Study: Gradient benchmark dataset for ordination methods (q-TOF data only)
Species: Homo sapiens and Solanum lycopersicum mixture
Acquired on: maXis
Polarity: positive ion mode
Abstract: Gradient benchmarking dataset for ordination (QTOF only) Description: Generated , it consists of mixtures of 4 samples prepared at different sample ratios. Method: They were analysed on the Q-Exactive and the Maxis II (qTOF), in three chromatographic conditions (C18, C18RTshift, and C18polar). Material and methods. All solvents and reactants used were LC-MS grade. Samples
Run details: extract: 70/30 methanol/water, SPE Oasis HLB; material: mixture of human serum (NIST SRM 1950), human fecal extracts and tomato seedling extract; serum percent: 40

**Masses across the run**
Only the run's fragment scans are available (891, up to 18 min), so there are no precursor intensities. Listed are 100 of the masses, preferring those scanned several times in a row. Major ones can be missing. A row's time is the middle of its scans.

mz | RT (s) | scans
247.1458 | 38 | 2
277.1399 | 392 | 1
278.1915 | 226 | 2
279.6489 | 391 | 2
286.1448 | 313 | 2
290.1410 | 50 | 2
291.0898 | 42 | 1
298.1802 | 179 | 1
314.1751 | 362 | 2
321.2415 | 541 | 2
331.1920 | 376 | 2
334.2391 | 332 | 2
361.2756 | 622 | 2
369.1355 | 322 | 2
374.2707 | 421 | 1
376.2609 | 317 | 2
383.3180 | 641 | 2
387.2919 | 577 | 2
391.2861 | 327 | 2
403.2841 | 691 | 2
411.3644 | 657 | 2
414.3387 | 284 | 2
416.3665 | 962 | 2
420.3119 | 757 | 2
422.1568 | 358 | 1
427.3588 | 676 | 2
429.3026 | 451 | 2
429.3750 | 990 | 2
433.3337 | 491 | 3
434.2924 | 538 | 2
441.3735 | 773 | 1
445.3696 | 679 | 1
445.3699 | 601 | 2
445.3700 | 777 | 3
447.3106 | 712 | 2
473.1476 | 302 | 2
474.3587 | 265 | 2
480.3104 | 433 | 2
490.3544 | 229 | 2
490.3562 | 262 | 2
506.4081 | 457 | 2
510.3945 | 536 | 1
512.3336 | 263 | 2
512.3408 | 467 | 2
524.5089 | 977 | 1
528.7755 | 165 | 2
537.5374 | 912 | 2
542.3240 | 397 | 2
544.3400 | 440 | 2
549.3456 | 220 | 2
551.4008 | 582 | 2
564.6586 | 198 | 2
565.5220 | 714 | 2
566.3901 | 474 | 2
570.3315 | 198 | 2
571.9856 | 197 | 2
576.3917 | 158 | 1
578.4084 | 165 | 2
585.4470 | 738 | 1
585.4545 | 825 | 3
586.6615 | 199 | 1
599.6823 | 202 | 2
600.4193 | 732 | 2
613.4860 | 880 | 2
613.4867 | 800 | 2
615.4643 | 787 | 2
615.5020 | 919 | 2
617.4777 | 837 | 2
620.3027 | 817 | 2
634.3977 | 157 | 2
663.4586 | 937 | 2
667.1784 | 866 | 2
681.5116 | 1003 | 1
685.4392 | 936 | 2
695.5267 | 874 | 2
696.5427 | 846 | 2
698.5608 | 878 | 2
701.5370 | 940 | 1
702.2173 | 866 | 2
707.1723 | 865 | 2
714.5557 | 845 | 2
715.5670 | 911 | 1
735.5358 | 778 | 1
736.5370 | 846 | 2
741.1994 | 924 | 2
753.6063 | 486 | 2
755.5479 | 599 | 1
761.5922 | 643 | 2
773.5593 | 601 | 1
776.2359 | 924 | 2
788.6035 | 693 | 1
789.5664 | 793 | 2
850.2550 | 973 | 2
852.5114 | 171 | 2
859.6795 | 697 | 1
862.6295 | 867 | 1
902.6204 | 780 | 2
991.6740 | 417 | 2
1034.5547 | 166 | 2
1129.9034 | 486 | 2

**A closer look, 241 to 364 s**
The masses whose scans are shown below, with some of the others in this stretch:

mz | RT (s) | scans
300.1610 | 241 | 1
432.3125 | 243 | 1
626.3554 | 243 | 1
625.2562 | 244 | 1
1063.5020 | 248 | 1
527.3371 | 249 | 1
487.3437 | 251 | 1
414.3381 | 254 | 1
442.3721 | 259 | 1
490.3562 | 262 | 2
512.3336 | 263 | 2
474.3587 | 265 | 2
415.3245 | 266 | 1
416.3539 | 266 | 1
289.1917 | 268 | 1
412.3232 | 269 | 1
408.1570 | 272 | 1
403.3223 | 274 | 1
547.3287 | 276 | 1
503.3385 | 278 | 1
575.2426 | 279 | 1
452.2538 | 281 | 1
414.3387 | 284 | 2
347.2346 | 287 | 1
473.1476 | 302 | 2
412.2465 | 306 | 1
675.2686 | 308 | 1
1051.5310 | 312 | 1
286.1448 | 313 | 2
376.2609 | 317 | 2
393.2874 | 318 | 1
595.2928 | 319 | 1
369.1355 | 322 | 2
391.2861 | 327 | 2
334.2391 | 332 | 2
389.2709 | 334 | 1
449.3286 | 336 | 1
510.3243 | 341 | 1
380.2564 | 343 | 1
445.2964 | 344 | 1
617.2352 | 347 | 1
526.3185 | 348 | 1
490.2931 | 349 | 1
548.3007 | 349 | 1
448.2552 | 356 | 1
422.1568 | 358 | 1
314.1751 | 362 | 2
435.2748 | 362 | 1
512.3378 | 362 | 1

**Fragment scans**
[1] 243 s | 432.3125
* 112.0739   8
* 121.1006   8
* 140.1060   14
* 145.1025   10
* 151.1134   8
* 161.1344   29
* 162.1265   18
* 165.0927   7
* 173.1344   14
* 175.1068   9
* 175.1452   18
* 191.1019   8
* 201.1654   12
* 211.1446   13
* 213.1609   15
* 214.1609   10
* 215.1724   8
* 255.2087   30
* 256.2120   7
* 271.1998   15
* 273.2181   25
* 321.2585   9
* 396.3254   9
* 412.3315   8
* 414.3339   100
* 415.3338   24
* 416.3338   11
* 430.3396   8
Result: Composition C26H42NO4+; not identified further. Some main peaks are unassigned, so the spectrum may be mixed.

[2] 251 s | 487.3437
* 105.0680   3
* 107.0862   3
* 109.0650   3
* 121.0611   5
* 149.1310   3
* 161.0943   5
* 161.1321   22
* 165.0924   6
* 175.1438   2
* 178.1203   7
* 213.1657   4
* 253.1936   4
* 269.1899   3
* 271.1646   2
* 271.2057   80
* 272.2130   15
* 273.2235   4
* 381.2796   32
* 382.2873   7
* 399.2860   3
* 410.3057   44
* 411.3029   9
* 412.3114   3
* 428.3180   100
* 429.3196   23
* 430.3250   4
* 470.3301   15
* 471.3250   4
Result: Tentative composition C30H47O5+. This spectrum alone may not be enough to confirm it.

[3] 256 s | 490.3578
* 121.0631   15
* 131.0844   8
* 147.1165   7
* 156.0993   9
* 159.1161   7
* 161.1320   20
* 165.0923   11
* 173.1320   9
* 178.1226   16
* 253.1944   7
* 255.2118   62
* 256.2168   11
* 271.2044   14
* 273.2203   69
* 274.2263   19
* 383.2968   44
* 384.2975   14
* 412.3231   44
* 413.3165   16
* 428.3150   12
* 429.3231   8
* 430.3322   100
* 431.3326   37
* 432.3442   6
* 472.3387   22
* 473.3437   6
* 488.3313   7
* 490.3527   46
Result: Composition C29H48NO5+; not identified further. A better scan would help confirm this.

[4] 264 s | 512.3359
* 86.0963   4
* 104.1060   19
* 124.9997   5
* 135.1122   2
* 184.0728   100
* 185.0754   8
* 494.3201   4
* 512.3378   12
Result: Tentatively the lipid LPC 16:0;O (C24H50NO8P, [M+H]+). A better scan would help confirm this. Confidence 0.77.
Peak formulas, by exact mass:
86.0963: C5H12N+
104.1060: C5H14NO+
124.9997: C2H6O4P+
184.0728: C5H15NO4P+
512.3378: precursor

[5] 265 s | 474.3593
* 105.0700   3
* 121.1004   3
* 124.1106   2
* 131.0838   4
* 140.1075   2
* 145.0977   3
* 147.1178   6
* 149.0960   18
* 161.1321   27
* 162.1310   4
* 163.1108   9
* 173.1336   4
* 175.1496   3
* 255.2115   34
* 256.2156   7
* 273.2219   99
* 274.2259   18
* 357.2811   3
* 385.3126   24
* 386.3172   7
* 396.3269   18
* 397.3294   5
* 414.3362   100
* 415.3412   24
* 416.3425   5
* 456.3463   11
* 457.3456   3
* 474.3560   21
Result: Composition C29H48NO4+; not identified further. A better scan would help confirm this.

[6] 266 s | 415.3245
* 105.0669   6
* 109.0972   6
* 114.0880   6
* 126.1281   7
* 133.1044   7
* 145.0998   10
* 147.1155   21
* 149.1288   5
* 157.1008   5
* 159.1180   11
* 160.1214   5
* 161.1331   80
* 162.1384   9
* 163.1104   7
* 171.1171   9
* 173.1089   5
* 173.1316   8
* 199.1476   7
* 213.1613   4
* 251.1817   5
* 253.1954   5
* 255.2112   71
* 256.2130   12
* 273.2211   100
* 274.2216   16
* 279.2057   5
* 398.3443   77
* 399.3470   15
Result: Composition C27H43O3+; not identified further. A better scan would help confirm this.

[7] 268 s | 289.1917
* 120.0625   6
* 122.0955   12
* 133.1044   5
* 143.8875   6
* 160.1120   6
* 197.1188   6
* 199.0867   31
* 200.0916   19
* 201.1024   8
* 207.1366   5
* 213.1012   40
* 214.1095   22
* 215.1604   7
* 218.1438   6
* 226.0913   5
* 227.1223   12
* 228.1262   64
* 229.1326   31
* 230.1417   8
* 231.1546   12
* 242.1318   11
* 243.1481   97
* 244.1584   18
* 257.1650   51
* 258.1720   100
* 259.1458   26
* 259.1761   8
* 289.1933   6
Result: Tentative composition C17H25N2O2+. A better scan would help confirm this. Confidence 0.72.
Peak formulas, by exact mass:
122.0955: C8H12N+
160.1120: C11H14N+
201.1024: C12H13N2O+ (C5H12O lost)
207.1366: C13H19O2+ (C4H6N2 lost)
214.1095: C13H14N2O+•
243.1481: C15H19N2O+ (C2H6O lost)
257.1650: C16H21N2O+ (CH4O lost)
258.1720: C16H22N2O+•
289.1933: precursor

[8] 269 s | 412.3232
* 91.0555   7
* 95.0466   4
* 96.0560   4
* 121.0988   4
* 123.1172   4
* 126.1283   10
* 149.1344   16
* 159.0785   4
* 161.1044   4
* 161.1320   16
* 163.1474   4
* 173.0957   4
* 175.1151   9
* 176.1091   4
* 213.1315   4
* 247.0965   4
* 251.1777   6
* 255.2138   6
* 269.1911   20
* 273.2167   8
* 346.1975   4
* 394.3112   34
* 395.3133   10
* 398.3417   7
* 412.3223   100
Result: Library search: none. No confident formula. Small ions: 163.1474 C12H19+, 161.1320 C12H17+, 123.1172 C9H15+.

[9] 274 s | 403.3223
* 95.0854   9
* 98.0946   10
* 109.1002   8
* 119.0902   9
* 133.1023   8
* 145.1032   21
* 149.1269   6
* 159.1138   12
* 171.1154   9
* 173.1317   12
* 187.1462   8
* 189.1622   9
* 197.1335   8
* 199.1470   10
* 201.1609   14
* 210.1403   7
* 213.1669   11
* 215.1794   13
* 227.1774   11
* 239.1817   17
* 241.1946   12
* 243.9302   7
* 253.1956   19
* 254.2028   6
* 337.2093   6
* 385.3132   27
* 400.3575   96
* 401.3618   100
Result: Composition C26H43O3+; not identified further. A better scan would help confirm this. Some main peaks are unassigned, so the spectrum may be mixed.

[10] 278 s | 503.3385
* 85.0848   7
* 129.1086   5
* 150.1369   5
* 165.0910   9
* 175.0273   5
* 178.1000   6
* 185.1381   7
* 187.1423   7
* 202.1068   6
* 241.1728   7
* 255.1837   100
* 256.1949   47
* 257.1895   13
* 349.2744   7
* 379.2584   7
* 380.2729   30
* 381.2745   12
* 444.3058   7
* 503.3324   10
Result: Tentative composition C30H47O6+. A better scan would help confirm this. Some main peaks are unassigned, so the spectrum may be mixed.

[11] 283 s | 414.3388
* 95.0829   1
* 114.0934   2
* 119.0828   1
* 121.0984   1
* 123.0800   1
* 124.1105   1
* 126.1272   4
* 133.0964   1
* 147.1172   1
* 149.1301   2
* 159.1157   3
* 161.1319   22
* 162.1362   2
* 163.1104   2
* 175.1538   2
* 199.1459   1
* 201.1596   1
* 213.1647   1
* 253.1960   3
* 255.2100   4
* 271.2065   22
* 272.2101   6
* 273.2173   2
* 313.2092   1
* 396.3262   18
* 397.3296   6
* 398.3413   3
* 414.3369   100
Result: [M+H]+ of C27H43NO2; best candidate, uncertain: Solasodine, CC1CCC2(NC1)OC1CC3C4CC=C5CC(O)CCC5(C)C4CCC3(C)C1C2C. Confidence 0.67. Class: Steroids and steroid derivatives. A better scan would help confirm this.
Peak formulas, by exact mass:
123.0800: C8H11O+
126.1272: C8H16N+
147.1172: C11H15+
159.1157: C12H15+
161.1319: C12H17+
163.1104: C11H15O+
255.2100: C19H27+
396.3262: C27H42NO+ (H2O lost)
414.3369: precursor
Ranked candidates for C27H43NO2 [M+H]+:
Solasodine, CC1CCC2(NC1)OC1CC3C4CC=C5CC(O)CCC5(C)C4CCC3(C)C1C2C 0.67
CC1=C(CCC(C)CN)OC2CC3C4CC=C5CC(O)CCC5(C)C4CCC3(C)C12 0.04
CC1CCC2(NC1)OC1CC3C4CC=C5CC(O)CCC5(C)C4CCC3C1(C)C2C 0.03
CC1CCC2(NC1)OC1CC3C4CCC5CCC=C(O)C5(C)C4CCC3(C)C1C2C 0.03
other 0.23

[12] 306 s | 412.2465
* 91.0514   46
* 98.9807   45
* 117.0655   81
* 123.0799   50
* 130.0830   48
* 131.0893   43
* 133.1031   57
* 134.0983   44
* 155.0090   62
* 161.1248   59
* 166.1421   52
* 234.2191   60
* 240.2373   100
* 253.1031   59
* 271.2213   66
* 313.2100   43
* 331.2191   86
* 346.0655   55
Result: Tentative composition C18H39NO7P+. A better scan would help confirm this. Some main peaks are unassigned, so the spectrum may be mixed.

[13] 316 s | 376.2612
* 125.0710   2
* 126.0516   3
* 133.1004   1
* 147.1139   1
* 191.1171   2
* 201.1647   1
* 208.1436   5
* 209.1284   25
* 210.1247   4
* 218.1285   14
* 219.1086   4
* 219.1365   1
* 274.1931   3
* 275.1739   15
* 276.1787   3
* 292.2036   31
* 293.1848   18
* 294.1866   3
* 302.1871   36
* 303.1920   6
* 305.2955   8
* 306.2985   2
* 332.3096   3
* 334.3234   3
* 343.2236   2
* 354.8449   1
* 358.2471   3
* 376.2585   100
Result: [M+H]+ of C21H33N3O3; a weak lead is CC(C)(C)C(=O)Nc1cc(NC(=O)C(C)(C)C)cc(NC(=O)C(C)(C)C)c1 or something close to it. Confidence 0.52. Class: Benzene and substituted derivatives.
Peak formulas, by exact mass:
125.0710: C6H9N2O+
191.1171: C11H15N2O+
208.1436: C11H18N3O+
209.1284: C11H17N2O2+
218.1285: C12H16N3O+
275.1739: C16H23N2O2+
293.1848: C16H25N2O3+ (C5H9N lost)
302.1871: C19H26O3+•
358.2471: C21H32N3O2+ (H2O lost)
376.2585: precursor
Ranked candidates for C21H33N3O3 [M+H]+:
CC(C)(C)C(=O)Nc1cc(NC(=O)C(C)(C)C)cc(NC(=O)C(C)(C)C)c1 0.40
other 0.60

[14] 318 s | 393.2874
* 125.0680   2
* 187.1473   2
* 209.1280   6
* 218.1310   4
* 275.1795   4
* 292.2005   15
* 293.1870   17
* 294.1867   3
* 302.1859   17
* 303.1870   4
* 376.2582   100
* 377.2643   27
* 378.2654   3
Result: Appears at about the same time as scan 13, and the two masses fit one molecule, C21H33N3O3, as [M+H]+ there and [M+NH4]+ here. [M+NH4]+ of C21H33N3O3; a weak lead is CC(C)(C)C(=O)Nc1cc(NC(=O)C(C)(C)C)cc(NC(=O)C(C)(C)C)c1 or something close to it. Confidence 0.52. Class: Benzene and substituted derivatives.
Peak formulas, by exact mass:
209.1280: C11H17N2O2+
292.2005: C16H26N3O2+
293.1870: C19H23N3+•
302.1859: C19H26O3+•
376.2582: C21H34N3O3+ (NH3 lost)
Ranked candidates for C21H33N3O3 [M+NH4]+:
CC(C)(C)C(=O)Nc1cc(NC(=O)C(C)(C)C)cc(NC(=O)C(C)(C)C)c1 0.39
N-[3,5-bis(2-methylbutanoylamino)phenyl]-2-methylbutanamide, CCC(C)C(=O)Nc1cc(NC(=O)C(C)CC)cc(NC(=O)C(C)CC)c1 0.05
other 0.56

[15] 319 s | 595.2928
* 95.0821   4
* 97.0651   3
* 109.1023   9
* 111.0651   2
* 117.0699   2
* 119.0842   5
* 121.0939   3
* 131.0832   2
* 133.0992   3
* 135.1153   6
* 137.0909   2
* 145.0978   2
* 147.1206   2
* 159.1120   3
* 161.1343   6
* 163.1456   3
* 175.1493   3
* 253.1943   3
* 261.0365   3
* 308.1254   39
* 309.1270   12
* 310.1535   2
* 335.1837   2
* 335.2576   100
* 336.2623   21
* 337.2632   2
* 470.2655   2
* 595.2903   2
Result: Likely the lipid LPI 18:3 (C27H47O12P, [M+H]+). This ion alone may not settle the call. Confidence 0.74.
Peak formulas, by exact mass:
119.0842: C9H11+
135.1153: C10H15+
308.1254: C16H20O6+•
335.2576: C21H35O3+
595.2903: precursor

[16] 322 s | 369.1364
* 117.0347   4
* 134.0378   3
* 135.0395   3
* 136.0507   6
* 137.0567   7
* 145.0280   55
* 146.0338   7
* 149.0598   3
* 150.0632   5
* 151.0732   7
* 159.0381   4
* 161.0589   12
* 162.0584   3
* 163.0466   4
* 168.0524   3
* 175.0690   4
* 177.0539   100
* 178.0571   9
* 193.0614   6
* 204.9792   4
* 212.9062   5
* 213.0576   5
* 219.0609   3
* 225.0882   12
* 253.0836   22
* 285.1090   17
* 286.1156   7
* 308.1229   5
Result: [M+H]+ of C21H20O6, probably curcumin, COc1cc(C=CC(=O)CC(=O)C=Cc2ccc(O)c(OC)c2)ccc1O. A better scan would help confirm this. Confidence 0.81.
Peak formulas, by exact mass:
145.0280: C9H5O2+
161.0589: C10H9O2+
177.0539: C10H9O3+ feruloyl acylium
253.0836: C16H13O3+
Ranked candidates for C21H20O6 [M+H]+:
curcumin, COc1cc(C=CC(=O)CC(=O)C=Cc2ccc(O)c(OC)c2)ccc1O 0.81
other 0.19

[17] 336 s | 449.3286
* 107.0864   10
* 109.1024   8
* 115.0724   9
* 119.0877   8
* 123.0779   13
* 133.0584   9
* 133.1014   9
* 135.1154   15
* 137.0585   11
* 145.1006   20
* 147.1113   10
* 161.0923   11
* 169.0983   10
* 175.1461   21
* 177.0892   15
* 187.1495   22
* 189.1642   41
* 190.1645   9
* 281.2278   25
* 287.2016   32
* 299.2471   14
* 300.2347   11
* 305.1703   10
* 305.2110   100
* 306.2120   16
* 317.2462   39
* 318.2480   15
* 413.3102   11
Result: Composition C27H45O5+; not identified further. A better scan would help confirm this.

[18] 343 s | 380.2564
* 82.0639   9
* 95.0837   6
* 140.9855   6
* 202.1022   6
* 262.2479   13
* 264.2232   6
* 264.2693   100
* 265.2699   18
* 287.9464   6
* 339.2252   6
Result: Tentative composition C18H39NO5P+. A better scan would help confirm this. Some main peaks are unassigned, so the spectrum may be mixed.

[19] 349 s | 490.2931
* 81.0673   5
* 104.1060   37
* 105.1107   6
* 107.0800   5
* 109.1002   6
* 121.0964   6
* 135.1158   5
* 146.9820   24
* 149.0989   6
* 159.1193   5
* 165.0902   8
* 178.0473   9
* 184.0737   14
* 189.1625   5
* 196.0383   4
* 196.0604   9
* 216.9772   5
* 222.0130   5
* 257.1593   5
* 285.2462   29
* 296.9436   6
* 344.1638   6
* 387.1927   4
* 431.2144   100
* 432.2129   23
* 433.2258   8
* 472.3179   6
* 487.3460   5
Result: Tentatively the lipid LPC 14:0 (C22H46NO7P, [M+Na]+). Confidence 0.66.
Peak formulas, by exact mass:
104.1060: C5H14NO+
109.1002: C8H13+
135.1158: C10H15+
146.9820: C2H5NaO4P+
165.0902: C10H13O2+
189.1625: C14H21+
196.0604: C9H10NO4+
222.0130: C4H10NNaO6P+
431.2144: C19H37NaO7P+ (C3H9N lost)

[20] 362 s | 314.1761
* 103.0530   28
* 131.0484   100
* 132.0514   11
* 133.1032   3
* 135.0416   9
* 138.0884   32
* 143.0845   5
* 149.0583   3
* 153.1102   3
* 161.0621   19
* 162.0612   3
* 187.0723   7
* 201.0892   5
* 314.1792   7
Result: Tentative composition C19H24NO3+. A better scan would help confirm this. Confidence 0.71.
Peak formulas, by exact mass:
103.0530: C8H7+
131.0484: C9H7O+
143.0845: C11H11+
201.0892: C13H13O2+

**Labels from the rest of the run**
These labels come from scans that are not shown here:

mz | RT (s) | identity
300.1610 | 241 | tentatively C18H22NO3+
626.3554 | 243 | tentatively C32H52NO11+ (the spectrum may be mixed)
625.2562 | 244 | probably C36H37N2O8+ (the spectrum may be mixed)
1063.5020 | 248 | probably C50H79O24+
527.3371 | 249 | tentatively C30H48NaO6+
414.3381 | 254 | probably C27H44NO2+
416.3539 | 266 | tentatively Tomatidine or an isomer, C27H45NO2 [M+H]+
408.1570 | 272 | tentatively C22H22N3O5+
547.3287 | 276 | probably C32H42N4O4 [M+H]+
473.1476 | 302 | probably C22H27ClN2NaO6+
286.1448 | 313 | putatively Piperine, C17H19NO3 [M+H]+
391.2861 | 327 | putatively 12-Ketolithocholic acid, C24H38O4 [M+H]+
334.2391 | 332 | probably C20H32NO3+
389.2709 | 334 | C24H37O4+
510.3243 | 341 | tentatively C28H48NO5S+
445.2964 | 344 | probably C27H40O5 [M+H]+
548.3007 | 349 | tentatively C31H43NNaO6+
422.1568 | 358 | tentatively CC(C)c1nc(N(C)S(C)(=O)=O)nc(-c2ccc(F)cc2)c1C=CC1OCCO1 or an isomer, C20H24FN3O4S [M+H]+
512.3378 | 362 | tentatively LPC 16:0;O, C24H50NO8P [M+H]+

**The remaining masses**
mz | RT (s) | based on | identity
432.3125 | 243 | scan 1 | probably C26H42NO4+ (the spectrum may be mixed)
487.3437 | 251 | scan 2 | tentatively C30H47O5+
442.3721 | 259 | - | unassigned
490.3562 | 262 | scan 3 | probably C29H48NO5+
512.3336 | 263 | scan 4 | tentatively LPC 16:0;O, C24H50NO8P [M+H]+
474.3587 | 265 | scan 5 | probably C29H48NO4+
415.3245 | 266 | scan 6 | probably C27H43O3+
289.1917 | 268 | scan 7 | tentatively C17H25N2O2+
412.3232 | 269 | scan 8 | unassigned
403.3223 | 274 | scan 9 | probably C26H43O3+ (the spectrum may be mixed)
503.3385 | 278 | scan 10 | tentatively C30H47O6+ (the spectrum may be mixed)
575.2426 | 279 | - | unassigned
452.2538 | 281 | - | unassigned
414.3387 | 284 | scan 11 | tentatively Solasodine, C27H43NO2 [M+H]+
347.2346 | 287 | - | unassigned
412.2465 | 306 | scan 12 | tentatively C18H39NO7P+ (the spectrum may be mixed)
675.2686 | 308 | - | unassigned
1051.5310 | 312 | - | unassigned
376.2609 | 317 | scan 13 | tentatively CC(C)(C)C(=O)Nc1cc(NC(=O)C(C)(C)C)cc(NC(=O)C(C)(C)C)c1 or an isomer, C21H33N3O3 [M+H]+, usually a lab contaminant
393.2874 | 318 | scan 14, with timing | probably [M+NH4]+ of the molecule that gives 376.2609 (C21H33N3O3), usually a lab contaminant
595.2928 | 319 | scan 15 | likely LPI 18:3, C27H47O12P [M+H]+
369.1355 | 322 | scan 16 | likely curcumin, C21H20O6 [M+H]+
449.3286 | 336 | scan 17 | probably C27H45O5+
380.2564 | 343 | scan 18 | tentatively C18H39NO5P+ (the spectrum may be mixed)
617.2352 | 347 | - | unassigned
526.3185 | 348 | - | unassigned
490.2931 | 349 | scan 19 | tentatively LPC 14:0, C22H46NO7P [M+Na]+
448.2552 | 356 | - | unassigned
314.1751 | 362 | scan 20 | tentatively C19H24NO3+
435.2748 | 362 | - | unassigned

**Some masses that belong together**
- At 317 s, 2 masses probably come from one molecule, tentatively CC(C)(C)C(=O)Nc1cc(NC(=O)C(C)(C)C)cc(NC(=O)C(C)(C)C)c1 or an isomer (C21H33N3O3), usually a lab contaminant: 376.2609 [M+H]+ and 393.2874 [M+NH4]+.